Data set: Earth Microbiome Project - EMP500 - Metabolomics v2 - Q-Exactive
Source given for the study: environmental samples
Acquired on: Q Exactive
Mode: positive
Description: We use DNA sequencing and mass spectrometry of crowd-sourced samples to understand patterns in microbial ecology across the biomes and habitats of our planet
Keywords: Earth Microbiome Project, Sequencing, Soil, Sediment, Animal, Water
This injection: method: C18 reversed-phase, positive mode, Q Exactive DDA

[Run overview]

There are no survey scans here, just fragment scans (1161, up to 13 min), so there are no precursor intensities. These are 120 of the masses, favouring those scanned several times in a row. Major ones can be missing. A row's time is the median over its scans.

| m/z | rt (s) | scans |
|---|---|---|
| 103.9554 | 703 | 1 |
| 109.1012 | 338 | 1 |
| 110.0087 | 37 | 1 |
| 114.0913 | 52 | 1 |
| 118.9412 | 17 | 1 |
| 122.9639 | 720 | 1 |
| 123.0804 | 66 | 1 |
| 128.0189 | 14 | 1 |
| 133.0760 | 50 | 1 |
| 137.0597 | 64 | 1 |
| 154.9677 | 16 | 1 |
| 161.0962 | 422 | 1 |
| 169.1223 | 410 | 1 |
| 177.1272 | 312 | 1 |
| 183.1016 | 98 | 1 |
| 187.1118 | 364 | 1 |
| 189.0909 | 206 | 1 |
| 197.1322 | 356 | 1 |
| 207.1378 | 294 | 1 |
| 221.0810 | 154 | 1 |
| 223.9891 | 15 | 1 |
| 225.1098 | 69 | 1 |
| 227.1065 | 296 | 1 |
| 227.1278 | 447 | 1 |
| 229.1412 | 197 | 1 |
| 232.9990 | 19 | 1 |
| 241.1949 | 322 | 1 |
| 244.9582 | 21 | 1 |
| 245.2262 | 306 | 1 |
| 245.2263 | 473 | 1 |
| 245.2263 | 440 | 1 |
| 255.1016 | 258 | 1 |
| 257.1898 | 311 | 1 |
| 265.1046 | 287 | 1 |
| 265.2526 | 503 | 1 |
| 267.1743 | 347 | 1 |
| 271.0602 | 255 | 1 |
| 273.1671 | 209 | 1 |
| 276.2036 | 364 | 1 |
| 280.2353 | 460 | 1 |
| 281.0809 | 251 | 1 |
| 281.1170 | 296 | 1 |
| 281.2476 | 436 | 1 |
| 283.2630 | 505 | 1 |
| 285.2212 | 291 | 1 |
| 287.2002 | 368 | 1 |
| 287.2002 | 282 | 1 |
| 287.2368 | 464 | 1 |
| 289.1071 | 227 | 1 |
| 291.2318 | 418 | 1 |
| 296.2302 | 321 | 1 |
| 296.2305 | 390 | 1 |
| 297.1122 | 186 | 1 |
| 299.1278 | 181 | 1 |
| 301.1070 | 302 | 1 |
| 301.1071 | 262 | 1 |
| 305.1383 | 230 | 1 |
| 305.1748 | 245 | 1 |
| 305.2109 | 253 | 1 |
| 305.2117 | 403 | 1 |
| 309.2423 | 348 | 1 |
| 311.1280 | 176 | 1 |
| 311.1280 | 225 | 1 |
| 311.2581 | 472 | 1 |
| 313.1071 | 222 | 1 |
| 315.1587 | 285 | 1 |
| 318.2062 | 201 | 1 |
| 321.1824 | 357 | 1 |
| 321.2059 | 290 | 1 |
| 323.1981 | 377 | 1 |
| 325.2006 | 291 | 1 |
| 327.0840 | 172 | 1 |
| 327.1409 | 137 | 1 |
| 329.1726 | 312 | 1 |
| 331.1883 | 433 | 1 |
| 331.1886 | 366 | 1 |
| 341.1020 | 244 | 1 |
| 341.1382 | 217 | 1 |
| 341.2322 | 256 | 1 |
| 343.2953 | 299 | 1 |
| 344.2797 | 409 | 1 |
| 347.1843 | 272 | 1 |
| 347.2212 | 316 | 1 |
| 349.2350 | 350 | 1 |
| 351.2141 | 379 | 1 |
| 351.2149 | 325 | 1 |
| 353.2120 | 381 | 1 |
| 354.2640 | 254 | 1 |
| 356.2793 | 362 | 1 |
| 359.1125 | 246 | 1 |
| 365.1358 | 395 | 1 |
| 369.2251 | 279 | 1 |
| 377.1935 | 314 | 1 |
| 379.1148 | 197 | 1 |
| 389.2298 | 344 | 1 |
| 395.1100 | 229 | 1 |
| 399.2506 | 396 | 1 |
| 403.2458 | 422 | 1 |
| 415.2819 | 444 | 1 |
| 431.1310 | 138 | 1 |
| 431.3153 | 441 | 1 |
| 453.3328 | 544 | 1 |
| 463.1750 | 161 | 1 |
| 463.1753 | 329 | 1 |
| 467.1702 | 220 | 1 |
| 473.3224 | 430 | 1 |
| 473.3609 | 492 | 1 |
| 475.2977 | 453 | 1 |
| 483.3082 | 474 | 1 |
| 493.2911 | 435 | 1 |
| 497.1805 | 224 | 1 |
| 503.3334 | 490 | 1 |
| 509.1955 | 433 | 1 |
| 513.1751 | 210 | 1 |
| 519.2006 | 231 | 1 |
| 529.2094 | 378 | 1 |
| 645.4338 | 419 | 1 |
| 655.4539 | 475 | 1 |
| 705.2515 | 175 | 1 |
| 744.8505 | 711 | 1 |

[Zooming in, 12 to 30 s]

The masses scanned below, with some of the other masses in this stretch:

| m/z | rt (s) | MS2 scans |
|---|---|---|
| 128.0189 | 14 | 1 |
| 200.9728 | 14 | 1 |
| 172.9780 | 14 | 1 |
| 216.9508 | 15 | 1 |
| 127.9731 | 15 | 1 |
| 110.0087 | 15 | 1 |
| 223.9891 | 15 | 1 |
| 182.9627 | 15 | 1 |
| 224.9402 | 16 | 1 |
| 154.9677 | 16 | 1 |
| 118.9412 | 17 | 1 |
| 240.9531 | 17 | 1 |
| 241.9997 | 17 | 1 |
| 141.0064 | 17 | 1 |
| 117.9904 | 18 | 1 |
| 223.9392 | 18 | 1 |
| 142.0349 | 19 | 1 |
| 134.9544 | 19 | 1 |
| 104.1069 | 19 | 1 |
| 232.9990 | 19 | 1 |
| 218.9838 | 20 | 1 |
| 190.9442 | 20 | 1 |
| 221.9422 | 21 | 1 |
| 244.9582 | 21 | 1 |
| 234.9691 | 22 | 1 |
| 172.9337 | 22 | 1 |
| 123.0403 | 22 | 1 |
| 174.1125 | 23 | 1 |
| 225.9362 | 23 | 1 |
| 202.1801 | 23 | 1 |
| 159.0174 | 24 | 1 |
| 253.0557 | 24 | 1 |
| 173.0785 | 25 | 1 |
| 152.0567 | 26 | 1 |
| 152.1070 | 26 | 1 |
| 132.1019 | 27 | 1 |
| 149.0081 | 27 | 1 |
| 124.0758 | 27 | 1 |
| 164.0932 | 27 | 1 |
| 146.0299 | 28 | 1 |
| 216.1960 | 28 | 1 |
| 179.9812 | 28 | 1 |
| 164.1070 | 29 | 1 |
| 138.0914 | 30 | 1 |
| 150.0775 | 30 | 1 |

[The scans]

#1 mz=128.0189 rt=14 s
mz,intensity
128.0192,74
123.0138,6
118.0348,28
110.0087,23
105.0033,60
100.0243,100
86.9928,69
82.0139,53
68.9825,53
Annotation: Reads as magnesium adduct ion (MgC3H6NO3+). Confidence 0.73.

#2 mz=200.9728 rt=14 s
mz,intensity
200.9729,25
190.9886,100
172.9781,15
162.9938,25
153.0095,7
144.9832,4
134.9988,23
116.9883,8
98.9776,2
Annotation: Reads as calcium adduct ion (CaC8H3NO3+). Confidence 0.93.

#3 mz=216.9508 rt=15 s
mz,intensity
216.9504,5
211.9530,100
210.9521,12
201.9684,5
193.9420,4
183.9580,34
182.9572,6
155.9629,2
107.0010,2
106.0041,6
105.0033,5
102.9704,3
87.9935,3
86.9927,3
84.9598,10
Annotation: Likely inorganic or metal-containing ion. Confidence 0.65.

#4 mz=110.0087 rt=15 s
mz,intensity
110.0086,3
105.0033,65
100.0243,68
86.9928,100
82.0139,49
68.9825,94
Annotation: Reads as magnesium adduct ion (MgC3H4NO2+). Confidence 0.97.

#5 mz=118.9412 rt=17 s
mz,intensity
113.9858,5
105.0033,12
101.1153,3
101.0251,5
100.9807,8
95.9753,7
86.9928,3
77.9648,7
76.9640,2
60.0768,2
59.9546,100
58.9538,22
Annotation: Likely inorganic or metal-containing ion. Confidence 0.65.

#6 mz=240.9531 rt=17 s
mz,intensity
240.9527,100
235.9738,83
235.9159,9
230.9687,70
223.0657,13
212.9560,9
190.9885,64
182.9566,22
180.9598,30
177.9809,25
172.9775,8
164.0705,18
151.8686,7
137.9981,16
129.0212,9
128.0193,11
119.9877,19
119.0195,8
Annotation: Likely inorganic or metal-containing ion. Confidence 0.65.

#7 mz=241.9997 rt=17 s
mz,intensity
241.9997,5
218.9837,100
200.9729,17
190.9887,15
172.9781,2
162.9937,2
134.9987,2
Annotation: Likely inorganic or metal-containing ion. Confidence 0.80.

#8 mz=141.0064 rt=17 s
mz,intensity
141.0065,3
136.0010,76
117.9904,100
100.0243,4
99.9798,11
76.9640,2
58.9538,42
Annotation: Reads as magnesium adduct ion (MgC4H6N2Cl+). Confidence 0.69.

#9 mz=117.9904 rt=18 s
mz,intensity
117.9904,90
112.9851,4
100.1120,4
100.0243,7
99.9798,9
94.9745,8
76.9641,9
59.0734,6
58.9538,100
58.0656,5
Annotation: Reads as magnesium adduct ion (MgC2H5NOCl+). Confidence 0.74.

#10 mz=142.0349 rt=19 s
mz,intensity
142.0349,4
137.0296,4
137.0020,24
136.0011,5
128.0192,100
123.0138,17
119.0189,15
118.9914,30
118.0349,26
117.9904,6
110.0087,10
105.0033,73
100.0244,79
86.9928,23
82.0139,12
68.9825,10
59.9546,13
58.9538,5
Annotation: Reads as magnesium adduct ion (MgC4H8NO3+). Confidence 0.70.

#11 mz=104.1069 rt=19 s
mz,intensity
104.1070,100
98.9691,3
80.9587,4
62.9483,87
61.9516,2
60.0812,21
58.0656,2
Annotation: Composition C5H14NO+; not identified further.

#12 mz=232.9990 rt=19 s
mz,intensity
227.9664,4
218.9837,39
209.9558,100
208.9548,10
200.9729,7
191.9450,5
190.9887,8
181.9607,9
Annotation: Likely inorganic or metal-containing ion. Confidence 0.65.

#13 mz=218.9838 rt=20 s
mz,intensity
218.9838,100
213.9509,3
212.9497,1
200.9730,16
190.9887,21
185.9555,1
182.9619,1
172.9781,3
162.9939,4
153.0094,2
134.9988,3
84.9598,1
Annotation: Likely inorganic or metal-containing ion. This scan alone may not settle the call. Confidence 0.78.

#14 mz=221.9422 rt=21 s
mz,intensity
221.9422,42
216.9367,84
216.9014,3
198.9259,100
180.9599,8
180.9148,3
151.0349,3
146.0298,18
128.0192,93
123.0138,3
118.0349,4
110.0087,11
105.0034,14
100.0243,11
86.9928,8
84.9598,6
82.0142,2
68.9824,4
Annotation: Likely metal adduct ion. Confidence 0.58.

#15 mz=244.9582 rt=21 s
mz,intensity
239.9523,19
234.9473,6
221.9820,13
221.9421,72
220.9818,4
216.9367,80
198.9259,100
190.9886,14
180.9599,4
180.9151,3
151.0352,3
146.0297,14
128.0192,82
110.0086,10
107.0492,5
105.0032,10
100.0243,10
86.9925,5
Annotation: Likely inorganic or metal-containing ion. Confidence 0.80.

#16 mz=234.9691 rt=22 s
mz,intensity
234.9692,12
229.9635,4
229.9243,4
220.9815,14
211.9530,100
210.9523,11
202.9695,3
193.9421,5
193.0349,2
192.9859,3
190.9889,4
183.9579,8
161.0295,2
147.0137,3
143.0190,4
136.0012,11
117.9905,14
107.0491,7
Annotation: Likely inorganic or metal-containing ion. Confidence 0.80.

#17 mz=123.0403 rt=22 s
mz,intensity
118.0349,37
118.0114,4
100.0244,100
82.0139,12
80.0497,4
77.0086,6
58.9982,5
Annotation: Reads as magnesium adduct ion (MgC4H7N2O+). Confidence 0.89.

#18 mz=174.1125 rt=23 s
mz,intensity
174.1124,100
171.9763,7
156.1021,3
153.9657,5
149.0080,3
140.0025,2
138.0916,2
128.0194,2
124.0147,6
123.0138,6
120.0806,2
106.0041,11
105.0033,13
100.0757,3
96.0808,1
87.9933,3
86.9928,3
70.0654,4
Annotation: Ion C8H16NO3+, likely [M+H]+ of C8H15NO3; structure open.

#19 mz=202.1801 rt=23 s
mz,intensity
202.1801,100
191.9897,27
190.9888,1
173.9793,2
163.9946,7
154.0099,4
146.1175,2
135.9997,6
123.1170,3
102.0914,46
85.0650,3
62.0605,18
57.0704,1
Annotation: Likely 4-Hydroxy-1-(2-hydroxyethyl)-2,2,6,6-tetramethylpiperidine, CC1(C)CC(O)CC(C)(C)N1CCO (C11H23NO2, [M+H]+). Confidence 0.74. Likely class: Piperidines.
Ranked candidates for C11H23NO2 [M+H]+:
  4-Hydroxy-1-(2-hydroxyethyl)-2,2,6,6-tetramethylpiperidine, CC1(C)CC(O)CC(C)(C)N1CCO, p=0.74
  1-(2-hydroxyethyl)-2,2,5,6-tetramethylpiperidin-4-ol, CC1C(O)CC(C)(C)N(CCO)C1C, p=0.04
  1-(2-hydroxyethyl)-2,2,5,5-tetramethylpiperidin-4-ol, CC1(C)CN(CCO)C(C)(C)CC1O, p=0.04
  not listed, p=0.18
Fragment ions:
  62.0605 C2H8NO+
  85.0650 C5H9O+
  102.0914 C5H12NO+
  123.1170 C9H15+
  146.1175 C7H16NO2+ (C4H8 lost)
  202.1801 C11H24NO2+ precursor

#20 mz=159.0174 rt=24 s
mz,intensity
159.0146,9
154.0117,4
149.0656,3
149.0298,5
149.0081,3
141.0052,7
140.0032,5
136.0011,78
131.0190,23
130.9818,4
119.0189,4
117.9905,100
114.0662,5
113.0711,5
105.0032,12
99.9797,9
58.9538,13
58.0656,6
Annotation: No annotation.

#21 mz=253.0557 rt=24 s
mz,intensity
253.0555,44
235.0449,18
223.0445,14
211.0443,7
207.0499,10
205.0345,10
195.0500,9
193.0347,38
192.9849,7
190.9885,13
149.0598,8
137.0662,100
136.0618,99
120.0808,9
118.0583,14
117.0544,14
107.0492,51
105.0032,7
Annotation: Mass differences fit H2O to 235.0449, CH2O to 223.0445, CH2O2 to 207.0499, C2H4O2 to 193.0347. By mass alone: 117.0544 C5H9O3+.

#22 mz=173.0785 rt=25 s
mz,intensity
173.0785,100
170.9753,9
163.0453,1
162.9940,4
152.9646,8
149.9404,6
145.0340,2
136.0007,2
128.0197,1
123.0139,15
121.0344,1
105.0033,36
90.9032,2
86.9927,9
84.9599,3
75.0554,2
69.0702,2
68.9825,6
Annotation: Ion formula probably C6H14NaO4+. Another ion of the same compound would help confirm this.

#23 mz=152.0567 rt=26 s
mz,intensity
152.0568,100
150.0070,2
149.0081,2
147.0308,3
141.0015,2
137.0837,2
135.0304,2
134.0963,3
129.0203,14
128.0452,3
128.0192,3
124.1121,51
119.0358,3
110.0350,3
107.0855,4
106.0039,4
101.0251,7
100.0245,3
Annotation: Composition C5H6N5O+; not identified further.

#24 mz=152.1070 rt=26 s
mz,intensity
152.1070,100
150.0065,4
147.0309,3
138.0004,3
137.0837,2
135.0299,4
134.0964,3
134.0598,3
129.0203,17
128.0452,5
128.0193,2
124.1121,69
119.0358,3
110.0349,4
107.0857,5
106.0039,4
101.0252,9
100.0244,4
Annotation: Composition C9H14NO+; not identified further. Confidence 0.95.
Fragment ions:
  107.0857 C8H11+ (CH3NO lost)
  124.1121 C8H14N+ (CO lost)
  134.0964 C9H12N+ (H2O lost)
  152.1070 C9H14NO+ precursor

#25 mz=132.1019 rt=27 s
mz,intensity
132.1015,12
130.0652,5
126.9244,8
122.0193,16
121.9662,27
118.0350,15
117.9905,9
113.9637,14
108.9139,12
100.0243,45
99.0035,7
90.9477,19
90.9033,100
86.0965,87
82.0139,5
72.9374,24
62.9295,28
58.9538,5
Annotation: Ion C6H14NO2+, likely [M+H]+ of C6H13NO2; structure open. Much of the strong signal is not assigned to this ion.

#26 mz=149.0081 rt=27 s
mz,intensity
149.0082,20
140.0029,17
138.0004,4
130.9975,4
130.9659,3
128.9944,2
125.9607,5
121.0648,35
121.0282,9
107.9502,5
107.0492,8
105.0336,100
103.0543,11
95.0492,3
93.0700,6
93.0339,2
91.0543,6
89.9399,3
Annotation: No annotation.

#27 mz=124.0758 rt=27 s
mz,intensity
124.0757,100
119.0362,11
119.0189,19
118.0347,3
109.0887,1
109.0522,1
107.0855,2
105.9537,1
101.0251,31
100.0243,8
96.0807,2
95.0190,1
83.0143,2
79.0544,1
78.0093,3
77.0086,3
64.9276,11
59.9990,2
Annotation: Ion formula probably C7H10NO+.

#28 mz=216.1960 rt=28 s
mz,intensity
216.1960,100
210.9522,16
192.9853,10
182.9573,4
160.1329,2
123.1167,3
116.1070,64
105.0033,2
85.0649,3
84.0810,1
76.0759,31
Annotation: Ion C12H26NO2+, likely [M+H]+ of C12H25NO2; structure open. Confidence 0.97.
Fragment ions:
  76.0759 C3H10NO+
  85.0649 C5H9O+
  116.1070 C6H14NO+
  123.1167 C9H15+
  216.1960 C12H26NO2+ precursor

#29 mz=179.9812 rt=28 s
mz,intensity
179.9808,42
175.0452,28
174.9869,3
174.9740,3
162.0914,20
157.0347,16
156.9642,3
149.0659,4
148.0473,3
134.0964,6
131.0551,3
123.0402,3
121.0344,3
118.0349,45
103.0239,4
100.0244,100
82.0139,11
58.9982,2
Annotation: Mass differences fit SO3 to 100.0244.

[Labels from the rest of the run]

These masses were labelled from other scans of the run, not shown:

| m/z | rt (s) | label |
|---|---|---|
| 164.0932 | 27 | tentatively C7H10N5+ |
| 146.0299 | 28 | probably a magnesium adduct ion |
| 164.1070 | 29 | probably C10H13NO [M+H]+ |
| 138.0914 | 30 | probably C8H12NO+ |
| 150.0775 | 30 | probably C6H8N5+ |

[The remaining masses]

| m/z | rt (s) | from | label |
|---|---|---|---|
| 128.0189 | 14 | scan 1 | probably a magnesium adduct ion |
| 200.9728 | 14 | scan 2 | probably a calcium adduct ion |
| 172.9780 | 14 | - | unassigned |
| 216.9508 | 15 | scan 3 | probably an inorganic or metal-containing ion |
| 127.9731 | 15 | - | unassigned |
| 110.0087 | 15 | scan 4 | probably a magnesium adduct ion |
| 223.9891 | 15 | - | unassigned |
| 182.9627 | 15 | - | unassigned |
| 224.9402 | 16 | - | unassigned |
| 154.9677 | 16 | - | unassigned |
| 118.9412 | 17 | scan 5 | probably an inorganic or metal-containing ion |
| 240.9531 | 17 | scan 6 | probably an inorganic or metal-containing ion |
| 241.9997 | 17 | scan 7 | probably an inorganic or metal-containing ion |
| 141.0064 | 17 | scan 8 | probably a magnesium adduct ion |
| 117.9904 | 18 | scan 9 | probably a magnesium adduct ion |
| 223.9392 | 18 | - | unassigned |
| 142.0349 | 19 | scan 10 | probably a magnesium adduct ion |
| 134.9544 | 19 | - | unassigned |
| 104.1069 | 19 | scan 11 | probably C5H14NO+ |
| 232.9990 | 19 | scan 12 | probably an inorganic or metal-containing ion |
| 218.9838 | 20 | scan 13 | probably an inorganic or metal-containing ion |
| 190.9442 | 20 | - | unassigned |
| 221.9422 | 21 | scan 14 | probably a metal adduct ion |
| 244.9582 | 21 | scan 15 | probably an inorganic or metal-containing ion |
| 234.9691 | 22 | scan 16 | probably an inorganic or metal-containing ion |
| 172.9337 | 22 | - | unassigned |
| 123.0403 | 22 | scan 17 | probably a magnesium adduct ion |
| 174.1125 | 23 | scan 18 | probably C8H15NO3 [M+H]+ |
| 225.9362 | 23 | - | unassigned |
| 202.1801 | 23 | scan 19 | likely 4-Hydroxy-1-(2-hydroxyethyl)-2,2,6,6-tetramethylpiperidine, C11H23NO2 [M+H]+, usually a lab contaminant |
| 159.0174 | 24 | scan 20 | unassigned |
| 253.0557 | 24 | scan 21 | unassigned |
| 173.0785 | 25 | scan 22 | tentatively C6H14NaO4+ |
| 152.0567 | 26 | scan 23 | probably C5H6N5O+ |
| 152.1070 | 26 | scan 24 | C9H14NO+ |
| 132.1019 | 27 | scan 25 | probably C6H13NO2 [M+H]+ (the spectrum may be mixed) |
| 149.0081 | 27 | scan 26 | unassigned |
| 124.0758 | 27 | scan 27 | tentatively C7H10NO+ |
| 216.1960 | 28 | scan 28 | probably C12H25NO2 [M+H]+ |
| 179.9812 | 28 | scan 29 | unassigned |